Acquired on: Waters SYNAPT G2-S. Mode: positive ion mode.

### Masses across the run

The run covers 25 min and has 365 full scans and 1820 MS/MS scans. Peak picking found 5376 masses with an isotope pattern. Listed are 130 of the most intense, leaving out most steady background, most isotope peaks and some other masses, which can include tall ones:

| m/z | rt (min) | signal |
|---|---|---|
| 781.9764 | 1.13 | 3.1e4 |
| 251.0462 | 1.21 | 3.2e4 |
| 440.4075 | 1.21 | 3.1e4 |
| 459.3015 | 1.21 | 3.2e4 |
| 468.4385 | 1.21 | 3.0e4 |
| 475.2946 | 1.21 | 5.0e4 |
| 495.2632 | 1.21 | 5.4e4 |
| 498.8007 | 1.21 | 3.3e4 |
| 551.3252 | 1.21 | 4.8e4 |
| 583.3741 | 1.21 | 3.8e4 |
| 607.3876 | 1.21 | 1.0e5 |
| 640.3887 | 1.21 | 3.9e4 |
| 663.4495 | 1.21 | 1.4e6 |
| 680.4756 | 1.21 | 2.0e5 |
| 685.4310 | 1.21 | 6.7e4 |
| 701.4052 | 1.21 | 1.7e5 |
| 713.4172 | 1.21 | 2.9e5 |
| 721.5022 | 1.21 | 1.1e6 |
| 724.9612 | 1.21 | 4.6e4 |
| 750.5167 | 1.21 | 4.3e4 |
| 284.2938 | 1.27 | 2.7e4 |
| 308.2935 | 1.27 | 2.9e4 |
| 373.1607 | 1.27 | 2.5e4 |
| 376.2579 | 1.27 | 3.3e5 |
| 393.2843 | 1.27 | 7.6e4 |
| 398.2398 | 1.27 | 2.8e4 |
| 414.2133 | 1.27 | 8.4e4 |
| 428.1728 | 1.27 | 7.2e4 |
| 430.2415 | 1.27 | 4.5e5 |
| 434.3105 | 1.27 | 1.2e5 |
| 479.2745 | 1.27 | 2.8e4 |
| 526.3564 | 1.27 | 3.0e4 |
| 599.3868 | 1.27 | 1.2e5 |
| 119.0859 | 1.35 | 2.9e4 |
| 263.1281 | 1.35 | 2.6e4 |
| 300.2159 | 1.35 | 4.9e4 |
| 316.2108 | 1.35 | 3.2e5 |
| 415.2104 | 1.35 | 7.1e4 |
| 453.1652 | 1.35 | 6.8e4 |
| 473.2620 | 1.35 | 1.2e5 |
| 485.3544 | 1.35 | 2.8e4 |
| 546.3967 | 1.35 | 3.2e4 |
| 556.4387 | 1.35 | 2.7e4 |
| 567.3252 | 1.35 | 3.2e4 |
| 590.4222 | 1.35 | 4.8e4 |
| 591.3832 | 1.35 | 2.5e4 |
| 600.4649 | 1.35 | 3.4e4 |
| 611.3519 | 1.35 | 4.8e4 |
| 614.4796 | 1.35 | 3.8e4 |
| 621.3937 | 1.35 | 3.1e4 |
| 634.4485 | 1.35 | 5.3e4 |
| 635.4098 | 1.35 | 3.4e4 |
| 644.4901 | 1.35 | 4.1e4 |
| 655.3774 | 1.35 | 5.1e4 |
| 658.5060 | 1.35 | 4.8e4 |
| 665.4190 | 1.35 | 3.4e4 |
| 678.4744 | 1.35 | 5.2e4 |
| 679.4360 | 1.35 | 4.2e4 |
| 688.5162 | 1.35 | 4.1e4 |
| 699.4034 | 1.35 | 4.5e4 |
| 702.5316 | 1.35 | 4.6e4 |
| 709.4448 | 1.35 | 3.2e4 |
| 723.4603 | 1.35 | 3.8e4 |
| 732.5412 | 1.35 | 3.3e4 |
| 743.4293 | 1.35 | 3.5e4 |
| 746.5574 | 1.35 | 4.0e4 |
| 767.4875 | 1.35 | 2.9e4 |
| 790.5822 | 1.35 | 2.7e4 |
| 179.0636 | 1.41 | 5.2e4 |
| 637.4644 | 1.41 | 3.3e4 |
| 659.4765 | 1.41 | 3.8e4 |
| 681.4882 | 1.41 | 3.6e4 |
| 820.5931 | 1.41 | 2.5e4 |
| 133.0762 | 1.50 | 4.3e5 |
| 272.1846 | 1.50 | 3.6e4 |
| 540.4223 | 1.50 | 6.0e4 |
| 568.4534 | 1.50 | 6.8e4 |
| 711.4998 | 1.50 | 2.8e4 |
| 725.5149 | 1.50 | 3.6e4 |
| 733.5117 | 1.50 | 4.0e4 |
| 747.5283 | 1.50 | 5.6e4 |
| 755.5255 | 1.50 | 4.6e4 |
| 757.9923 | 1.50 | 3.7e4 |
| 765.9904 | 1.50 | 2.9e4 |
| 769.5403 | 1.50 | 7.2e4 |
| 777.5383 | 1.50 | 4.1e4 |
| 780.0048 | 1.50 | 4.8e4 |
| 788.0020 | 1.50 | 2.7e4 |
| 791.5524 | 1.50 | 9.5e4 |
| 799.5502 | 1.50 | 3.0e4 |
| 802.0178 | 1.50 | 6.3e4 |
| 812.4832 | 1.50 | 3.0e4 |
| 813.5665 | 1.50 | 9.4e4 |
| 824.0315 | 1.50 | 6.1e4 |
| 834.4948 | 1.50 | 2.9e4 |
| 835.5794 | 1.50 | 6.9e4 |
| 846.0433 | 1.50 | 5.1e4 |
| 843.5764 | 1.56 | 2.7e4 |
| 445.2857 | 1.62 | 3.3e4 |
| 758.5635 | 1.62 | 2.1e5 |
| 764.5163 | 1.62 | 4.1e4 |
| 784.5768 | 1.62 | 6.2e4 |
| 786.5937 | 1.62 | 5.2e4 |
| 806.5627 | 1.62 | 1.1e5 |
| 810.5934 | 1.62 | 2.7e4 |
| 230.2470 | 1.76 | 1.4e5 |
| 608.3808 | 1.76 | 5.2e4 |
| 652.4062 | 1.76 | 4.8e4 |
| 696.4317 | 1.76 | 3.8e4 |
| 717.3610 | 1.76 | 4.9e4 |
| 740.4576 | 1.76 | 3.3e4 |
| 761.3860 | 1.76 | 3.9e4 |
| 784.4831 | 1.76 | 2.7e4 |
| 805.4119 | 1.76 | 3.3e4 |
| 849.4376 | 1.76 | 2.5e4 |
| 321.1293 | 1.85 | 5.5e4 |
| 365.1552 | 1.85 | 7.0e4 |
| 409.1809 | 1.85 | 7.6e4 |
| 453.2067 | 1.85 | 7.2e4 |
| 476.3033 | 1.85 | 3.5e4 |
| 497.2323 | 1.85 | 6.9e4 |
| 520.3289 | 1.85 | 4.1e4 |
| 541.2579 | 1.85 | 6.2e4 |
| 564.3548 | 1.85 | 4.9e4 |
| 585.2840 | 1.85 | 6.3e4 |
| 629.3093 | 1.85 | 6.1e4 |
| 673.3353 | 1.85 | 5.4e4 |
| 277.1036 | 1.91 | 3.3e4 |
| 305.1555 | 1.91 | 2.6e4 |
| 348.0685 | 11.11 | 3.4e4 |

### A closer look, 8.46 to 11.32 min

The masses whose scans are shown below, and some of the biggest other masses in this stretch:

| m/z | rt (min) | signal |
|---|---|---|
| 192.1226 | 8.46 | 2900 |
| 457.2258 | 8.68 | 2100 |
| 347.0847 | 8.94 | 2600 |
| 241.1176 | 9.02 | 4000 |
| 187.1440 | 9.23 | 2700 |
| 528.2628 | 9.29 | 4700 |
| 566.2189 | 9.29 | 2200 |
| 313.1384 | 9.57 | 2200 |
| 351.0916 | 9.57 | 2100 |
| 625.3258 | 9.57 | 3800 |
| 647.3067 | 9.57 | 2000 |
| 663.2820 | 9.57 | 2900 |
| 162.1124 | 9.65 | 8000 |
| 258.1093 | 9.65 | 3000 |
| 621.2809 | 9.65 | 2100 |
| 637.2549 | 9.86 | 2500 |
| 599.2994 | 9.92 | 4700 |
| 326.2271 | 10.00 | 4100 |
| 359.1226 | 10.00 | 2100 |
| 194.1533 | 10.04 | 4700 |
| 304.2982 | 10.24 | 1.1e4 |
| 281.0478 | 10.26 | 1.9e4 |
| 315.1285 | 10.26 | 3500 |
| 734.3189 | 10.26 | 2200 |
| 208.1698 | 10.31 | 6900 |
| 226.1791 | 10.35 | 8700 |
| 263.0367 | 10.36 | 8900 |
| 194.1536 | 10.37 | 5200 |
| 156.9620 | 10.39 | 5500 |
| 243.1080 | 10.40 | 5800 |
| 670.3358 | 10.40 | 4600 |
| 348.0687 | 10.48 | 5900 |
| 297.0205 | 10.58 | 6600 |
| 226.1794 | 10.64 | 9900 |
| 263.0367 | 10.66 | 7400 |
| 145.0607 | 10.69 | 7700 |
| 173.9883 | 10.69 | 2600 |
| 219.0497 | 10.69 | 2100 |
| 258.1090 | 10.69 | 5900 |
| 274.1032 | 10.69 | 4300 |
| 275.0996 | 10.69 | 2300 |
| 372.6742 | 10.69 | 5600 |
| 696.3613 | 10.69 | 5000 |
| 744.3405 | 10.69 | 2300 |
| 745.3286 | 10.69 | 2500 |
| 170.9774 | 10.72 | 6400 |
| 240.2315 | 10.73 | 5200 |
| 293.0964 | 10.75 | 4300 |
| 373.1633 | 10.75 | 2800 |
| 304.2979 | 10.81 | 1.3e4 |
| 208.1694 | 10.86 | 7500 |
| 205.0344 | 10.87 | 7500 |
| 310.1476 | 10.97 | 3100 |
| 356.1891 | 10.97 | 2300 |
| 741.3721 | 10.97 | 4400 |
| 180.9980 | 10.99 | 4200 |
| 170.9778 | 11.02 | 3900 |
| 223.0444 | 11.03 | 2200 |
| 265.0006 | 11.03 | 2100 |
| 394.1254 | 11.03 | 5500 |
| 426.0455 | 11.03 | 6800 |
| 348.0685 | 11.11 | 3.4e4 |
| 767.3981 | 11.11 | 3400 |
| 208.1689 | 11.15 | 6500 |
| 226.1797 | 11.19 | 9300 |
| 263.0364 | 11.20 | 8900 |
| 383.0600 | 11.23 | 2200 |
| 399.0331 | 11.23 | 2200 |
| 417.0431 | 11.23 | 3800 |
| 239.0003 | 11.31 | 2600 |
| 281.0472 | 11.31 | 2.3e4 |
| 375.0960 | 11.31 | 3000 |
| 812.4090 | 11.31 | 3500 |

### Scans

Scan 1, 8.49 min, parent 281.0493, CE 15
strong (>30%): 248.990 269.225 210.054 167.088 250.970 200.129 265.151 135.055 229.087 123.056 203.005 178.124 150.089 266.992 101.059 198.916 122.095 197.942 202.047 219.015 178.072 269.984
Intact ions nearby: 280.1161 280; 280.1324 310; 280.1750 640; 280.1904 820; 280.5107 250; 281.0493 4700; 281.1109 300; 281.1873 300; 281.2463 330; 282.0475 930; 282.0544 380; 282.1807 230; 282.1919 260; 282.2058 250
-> No confident formula. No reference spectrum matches.

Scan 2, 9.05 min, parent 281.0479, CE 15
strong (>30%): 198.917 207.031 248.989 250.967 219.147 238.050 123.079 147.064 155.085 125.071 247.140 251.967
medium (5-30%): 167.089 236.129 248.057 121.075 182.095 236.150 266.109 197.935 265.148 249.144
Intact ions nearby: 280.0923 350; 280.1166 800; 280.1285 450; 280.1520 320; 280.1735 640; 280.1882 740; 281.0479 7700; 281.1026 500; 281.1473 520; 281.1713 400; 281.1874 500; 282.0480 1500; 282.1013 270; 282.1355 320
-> Low-mass fragments fit 155.085 C12H11+. No confident formula. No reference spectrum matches.

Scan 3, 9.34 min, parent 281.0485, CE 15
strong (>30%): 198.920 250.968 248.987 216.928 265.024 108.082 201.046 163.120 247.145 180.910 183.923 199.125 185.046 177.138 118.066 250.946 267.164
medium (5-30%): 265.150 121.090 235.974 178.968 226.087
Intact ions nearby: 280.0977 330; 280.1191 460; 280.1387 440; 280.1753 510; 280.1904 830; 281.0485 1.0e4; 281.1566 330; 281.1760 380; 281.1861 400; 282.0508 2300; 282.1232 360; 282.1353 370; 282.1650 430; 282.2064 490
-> No confident formula. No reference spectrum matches.

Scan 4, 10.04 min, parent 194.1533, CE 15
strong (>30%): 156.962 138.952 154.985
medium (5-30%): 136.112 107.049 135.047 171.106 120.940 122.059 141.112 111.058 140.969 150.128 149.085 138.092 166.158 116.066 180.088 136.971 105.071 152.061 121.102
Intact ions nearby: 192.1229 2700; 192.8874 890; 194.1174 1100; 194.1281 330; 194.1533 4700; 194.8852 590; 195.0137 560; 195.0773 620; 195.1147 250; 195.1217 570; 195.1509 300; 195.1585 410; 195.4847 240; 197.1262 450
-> Ion formula probably C12H20NO+. Much of the strong signal is not assigned to this ion. The spectrum may be mixed.

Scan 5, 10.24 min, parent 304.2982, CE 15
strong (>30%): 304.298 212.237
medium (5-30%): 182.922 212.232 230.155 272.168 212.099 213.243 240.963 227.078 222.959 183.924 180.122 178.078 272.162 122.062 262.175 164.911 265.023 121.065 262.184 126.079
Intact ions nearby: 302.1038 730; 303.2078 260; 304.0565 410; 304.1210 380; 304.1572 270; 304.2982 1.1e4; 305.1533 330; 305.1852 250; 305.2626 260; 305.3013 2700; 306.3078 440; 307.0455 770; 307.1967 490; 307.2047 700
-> Ion formula probably C21H38N+.

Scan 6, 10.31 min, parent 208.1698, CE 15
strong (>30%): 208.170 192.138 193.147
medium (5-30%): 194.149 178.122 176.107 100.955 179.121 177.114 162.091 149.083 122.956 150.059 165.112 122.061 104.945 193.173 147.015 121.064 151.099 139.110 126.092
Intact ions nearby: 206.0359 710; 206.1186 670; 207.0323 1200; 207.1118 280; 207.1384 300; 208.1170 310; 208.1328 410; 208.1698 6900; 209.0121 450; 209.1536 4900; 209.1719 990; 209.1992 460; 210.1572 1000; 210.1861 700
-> Ion formula probably C13H22NO+.

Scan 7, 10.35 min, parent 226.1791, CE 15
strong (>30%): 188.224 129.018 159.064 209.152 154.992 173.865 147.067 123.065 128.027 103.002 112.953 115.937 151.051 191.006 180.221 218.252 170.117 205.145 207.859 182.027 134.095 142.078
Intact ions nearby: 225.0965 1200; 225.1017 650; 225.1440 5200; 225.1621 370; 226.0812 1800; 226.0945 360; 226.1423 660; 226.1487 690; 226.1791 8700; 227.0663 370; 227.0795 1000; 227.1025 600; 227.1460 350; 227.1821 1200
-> Ion formula probably C13H24NO2+. Much of the strong signal is not assigned to this ion.

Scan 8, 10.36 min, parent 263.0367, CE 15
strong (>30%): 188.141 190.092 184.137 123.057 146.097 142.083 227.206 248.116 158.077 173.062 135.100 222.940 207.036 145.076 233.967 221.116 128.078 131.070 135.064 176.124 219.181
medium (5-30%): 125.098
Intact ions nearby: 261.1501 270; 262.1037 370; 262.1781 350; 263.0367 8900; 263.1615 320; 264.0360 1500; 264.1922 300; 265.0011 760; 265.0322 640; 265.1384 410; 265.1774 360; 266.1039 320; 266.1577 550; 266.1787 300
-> No confident formula. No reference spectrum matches.

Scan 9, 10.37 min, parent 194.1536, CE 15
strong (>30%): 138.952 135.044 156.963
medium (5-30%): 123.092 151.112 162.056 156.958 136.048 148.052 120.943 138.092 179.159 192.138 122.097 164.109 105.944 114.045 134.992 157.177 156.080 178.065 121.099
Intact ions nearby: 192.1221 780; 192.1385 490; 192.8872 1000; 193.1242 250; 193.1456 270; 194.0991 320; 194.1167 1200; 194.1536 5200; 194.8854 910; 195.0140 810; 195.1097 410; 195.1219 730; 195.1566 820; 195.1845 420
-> Ion formula probably C12H20NO+. This spectrum alone may not be enough to confirm it. Much of the strong signal is not assigned to this ion. The spectrum may be mixed.

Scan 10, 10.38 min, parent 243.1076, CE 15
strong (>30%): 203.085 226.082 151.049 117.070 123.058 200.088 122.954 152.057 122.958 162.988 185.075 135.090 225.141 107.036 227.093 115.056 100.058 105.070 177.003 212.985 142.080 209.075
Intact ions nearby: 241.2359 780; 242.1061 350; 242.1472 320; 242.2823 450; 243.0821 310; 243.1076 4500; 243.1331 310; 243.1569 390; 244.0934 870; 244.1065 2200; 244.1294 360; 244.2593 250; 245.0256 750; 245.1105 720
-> Mass differences fit NH3 to 226.082. No confident formula. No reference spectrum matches. The spectrum may be mixed.

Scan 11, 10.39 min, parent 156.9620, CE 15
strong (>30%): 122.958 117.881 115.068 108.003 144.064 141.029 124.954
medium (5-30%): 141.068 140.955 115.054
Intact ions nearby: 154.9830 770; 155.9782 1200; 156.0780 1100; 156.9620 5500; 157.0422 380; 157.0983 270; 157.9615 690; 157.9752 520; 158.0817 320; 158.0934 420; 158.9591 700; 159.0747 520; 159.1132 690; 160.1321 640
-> No confident formula. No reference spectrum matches. The spectrum may be mixed.

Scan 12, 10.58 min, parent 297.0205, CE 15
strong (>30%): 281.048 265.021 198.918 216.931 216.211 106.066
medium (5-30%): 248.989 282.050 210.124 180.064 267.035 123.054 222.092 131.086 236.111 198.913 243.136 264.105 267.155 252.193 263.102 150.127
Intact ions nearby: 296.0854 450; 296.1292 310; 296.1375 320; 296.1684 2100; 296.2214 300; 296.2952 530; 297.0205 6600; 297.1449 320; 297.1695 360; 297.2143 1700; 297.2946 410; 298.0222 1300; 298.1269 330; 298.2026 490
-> Low-mass fragments fit 106.066 C7H8N+. No confident formula. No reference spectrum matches. The spectrum may be mixed.

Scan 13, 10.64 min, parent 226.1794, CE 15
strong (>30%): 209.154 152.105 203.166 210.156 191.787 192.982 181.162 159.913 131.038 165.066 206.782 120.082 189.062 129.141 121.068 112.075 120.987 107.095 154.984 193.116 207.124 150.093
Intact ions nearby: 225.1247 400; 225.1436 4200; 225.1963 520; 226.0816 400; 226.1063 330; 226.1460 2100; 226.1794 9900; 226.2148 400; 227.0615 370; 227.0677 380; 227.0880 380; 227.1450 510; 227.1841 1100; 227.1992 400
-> Ion formula probably C13H24NO2+. Much of the strong signal is not assigned to this ion.

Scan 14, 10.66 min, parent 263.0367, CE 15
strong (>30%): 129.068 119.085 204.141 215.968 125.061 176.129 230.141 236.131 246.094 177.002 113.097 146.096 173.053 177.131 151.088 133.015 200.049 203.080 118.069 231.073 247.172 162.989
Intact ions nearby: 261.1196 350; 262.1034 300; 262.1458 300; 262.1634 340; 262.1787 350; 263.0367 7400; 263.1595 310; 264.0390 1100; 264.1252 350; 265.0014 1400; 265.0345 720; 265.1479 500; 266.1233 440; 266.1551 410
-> Low-mass fragments fit 125.061 C7H9O2+. No confident formula. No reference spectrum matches.

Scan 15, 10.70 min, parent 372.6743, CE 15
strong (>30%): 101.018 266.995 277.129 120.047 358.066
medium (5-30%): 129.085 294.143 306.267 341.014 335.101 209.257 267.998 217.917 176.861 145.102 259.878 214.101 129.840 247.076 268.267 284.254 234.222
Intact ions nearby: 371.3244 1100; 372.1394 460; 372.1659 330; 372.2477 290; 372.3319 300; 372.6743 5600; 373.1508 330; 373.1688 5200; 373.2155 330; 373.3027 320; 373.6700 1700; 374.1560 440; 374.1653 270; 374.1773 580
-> Low-mass fragments fit 145.102 C11H13+. No confident formula. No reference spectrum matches. The spectrum may be mixed.

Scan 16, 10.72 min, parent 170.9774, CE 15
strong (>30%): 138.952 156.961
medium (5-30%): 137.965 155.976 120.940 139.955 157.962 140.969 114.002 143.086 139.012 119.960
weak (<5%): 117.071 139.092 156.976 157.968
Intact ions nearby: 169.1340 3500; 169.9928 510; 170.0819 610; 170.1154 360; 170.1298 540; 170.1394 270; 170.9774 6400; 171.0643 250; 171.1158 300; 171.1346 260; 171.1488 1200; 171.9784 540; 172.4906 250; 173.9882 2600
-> Likely inorganic or metal-containing ion. The spectrum may be mixed.

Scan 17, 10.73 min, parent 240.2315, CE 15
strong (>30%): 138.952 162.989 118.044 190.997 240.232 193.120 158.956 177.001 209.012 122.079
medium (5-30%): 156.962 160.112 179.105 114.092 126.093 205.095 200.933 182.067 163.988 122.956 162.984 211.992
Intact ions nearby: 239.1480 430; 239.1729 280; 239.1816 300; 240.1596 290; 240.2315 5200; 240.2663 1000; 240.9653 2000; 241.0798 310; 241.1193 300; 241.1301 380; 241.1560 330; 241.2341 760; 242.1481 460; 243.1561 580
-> Ion formula probably C15H30NO+. Much of the strong signal is not assigned to this ion. The spectrum may be mixed.

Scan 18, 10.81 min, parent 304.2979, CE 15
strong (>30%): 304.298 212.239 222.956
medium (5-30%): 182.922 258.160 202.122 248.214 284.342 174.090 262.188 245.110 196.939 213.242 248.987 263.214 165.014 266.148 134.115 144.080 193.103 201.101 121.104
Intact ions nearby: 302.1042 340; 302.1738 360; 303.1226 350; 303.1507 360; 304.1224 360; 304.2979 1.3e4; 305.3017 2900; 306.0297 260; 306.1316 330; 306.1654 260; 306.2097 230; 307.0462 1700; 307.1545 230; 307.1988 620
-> [M]+ of C21H38N; a weak lead is Benzododecinium, CCCCCCCCCCCC[N+](C)(C)Cc1ccccc1 or something close to it. Much of the strong signal is not assigned to this ion.

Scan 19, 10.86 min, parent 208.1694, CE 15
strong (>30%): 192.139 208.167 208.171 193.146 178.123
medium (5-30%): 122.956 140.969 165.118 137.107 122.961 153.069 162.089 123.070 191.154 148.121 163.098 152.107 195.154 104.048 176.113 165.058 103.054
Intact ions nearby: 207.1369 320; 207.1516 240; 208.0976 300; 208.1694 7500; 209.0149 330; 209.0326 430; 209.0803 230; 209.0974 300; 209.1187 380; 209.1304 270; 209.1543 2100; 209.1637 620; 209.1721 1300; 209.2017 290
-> Ion formula probably C13H22NO+.
Peak assignments:
- m/z 208.171 C13H22NO+ precursor
- m/z 193.146 C12H19NO+•
- m/z 192.139 C12H18NO+ loss of CH4
- m/z 178.123 C11H16NO+ loss of C2H6
- m/z 152.107 C9H14NO+ loss of C4H8
- m/z 103.054 C8H7+

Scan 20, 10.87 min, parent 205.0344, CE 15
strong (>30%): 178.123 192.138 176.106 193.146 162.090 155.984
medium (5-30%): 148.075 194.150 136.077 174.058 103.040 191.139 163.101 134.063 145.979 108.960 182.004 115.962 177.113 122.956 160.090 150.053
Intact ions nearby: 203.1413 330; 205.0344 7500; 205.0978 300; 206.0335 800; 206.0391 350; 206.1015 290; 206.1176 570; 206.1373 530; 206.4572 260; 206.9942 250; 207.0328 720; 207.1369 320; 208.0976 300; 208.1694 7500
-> Low-mass fragments fit 103.040 C4H7O3+. No confident formula. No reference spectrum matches.

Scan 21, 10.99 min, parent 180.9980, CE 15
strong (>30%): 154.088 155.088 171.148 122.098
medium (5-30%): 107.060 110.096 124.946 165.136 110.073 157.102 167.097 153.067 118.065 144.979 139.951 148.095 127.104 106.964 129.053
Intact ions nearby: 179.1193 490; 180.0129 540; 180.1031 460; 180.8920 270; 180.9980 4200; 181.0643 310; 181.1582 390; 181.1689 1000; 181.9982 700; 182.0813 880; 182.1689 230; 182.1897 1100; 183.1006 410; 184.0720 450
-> No confident formula. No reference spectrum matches. The spectrum may be mixed.

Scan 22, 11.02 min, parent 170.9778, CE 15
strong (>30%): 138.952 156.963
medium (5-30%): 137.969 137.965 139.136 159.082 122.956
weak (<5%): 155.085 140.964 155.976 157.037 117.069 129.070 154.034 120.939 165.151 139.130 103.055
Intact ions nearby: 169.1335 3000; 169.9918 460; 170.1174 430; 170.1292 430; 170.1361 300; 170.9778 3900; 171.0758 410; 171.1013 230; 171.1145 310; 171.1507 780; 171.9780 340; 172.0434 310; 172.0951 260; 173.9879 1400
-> Likely inorganic or metal-containing ion. The spectrum may be mixed.

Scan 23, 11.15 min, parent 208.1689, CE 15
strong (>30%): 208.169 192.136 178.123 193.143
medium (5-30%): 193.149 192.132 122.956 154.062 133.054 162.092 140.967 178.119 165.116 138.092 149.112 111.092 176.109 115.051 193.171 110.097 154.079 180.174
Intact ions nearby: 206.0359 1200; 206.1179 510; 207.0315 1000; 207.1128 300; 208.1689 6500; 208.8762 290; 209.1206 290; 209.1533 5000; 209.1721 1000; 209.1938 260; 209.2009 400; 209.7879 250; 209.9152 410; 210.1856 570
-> Ion formula probably C13H22NO+. A better scan would help confirm this. Much of the strong signal is not assigned to this ion.

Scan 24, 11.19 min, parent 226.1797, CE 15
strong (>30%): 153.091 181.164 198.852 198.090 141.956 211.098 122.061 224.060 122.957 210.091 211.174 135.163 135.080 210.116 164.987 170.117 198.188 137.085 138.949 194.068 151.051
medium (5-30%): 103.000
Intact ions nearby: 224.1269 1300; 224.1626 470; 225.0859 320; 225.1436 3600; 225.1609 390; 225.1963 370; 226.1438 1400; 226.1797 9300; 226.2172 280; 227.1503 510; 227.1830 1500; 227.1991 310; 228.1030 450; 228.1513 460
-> Ion formula probably C13H24NO2+. Much of the strong signal is not assigned to this ion.

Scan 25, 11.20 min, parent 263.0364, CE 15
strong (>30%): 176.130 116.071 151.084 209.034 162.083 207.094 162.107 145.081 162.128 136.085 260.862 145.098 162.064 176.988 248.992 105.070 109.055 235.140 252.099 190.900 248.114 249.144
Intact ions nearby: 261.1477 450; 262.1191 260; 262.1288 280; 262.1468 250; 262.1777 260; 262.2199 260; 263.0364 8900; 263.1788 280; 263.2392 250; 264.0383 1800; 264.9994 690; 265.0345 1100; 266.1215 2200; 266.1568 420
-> Low-mass fragments fit 105.070 C8H9+. No confident formula. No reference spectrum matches.

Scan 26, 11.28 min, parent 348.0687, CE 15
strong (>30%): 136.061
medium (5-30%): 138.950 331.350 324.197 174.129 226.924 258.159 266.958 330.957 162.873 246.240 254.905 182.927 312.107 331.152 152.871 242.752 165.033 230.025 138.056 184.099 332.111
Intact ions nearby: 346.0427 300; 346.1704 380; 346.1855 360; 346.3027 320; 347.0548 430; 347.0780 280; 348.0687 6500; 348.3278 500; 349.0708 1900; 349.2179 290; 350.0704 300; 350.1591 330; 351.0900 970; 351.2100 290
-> Low-mass fragments fit 138.056 C7H8NO2+. No confident formula. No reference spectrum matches.

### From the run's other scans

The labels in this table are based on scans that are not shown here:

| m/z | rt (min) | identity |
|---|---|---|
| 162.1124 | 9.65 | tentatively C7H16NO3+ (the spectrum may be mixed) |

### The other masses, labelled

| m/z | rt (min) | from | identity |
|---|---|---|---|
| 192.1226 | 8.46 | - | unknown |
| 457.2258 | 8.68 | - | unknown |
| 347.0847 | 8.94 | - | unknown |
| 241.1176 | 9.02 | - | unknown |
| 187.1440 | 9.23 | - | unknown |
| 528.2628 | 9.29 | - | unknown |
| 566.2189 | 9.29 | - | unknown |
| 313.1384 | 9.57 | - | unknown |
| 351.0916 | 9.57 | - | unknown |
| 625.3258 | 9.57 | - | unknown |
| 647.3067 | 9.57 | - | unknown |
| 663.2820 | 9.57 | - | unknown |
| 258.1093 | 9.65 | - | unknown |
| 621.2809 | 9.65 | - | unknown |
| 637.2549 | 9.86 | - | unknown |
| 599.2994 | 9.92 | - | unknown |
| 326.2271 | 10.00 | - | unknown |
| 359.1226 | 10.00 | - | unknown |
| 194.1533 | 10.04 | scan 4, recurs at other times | tentatively C12H20NO+ (the spectrum may be mixed) (perhaps background, or a peak's tail) |
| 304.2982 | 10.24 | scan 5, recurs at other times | tentatively C21H38N+ (perhaps background, or a peak's tail) |
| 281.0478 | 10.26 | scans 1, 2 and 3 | unknown |
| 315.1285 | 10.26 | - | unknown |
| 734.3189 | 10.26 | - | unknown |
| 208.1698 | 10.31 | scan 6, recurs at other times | tentatively C13H22NO+ (perhaps background, or a peak's tail) |
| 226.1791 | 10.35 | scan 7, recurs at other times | tentatively C13H24NO2+ (the spectrum may be mixed) (perhaps background, or a peak's tail) |
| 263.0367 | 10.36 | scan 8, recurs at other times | unknown (perhaps background, or a peak's tail) |
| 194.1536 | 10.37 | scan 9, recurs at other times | tentatively C12H20NO+ (the spectrum may be mixed) (perhaps background, or a peak's tail) |
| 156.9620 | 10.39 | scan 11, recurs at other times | unknown (perhaps background, or a peak's tail) |
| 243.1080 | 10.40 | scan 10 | unknown |
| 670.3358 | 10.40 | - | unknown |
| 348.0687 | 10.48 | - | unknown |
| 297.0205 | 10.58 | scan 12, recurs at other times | unknown (perhaps background, or a peak's tail) |
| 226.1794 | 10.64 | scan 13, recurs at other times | tentatively C13H24NO2+ (the spectrum may be mixed) (perhaps background, or a peak's tail) |
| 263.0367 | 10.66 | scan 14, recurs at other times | unknown (perhaps background, or a peak's tail) |
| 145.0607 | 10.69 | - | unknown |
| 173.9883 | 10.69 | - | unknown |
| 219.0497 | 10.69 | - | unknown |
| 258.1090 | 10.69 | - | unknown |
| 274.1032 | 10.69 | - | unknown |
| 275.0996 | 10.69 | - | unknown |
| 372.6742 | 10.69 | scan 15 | unknown |
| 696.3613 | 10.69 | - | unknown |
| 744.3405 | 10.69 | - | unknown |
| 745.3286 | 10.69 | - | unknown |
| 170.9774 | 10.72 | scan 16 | probably an inorganic or metal-containing ion |
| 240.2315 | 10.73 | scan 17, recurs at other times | tentatively C15H30NO+ (the spectrum may be mixed) (perhaps background, or a peak's tail) |
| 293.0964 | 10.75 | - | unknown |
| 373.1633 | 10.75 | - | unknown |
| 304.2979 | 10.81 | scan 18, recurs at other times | tentatively Benzododecinium or an isomer, C21H38N [M]+ (the spectrum may be mixed), usually a lab contaminant (perhaps background, or a peak's tail) |
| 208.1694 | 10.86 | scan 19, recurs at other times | tentatively C13H22NO+ (perhaps background, or a peak's tail) |
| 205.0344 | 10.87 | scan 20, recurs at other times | unknown (perhaps background, or a peak's tail) |
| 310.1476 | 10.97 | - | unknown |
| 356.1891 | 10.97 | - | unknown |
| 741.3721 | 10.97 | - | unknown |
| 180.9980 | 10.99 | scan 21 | unknown |
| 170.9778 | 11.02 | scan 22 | probably an inorganic or metal-containing ion |
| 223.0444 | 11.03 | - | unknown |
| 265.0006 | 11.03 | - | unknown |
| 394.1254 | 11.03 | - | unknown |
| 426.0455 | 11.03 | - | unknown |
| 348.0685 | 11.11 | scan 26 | unknown |
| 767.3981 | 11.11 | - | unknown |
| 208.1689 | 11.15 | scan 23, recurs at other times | tentatively C13H22NO+ (the spectrum may be mixed) (perhaps background, or a peak's tail) |
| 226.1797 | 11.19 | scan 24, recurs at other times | tentatively C13H24NO2+ (the spectrum may be mixed) (perhaps background, or a peak's tail) |
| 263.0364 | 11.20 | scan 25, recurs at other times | unknown (perhaps background, or a peak's tail) |
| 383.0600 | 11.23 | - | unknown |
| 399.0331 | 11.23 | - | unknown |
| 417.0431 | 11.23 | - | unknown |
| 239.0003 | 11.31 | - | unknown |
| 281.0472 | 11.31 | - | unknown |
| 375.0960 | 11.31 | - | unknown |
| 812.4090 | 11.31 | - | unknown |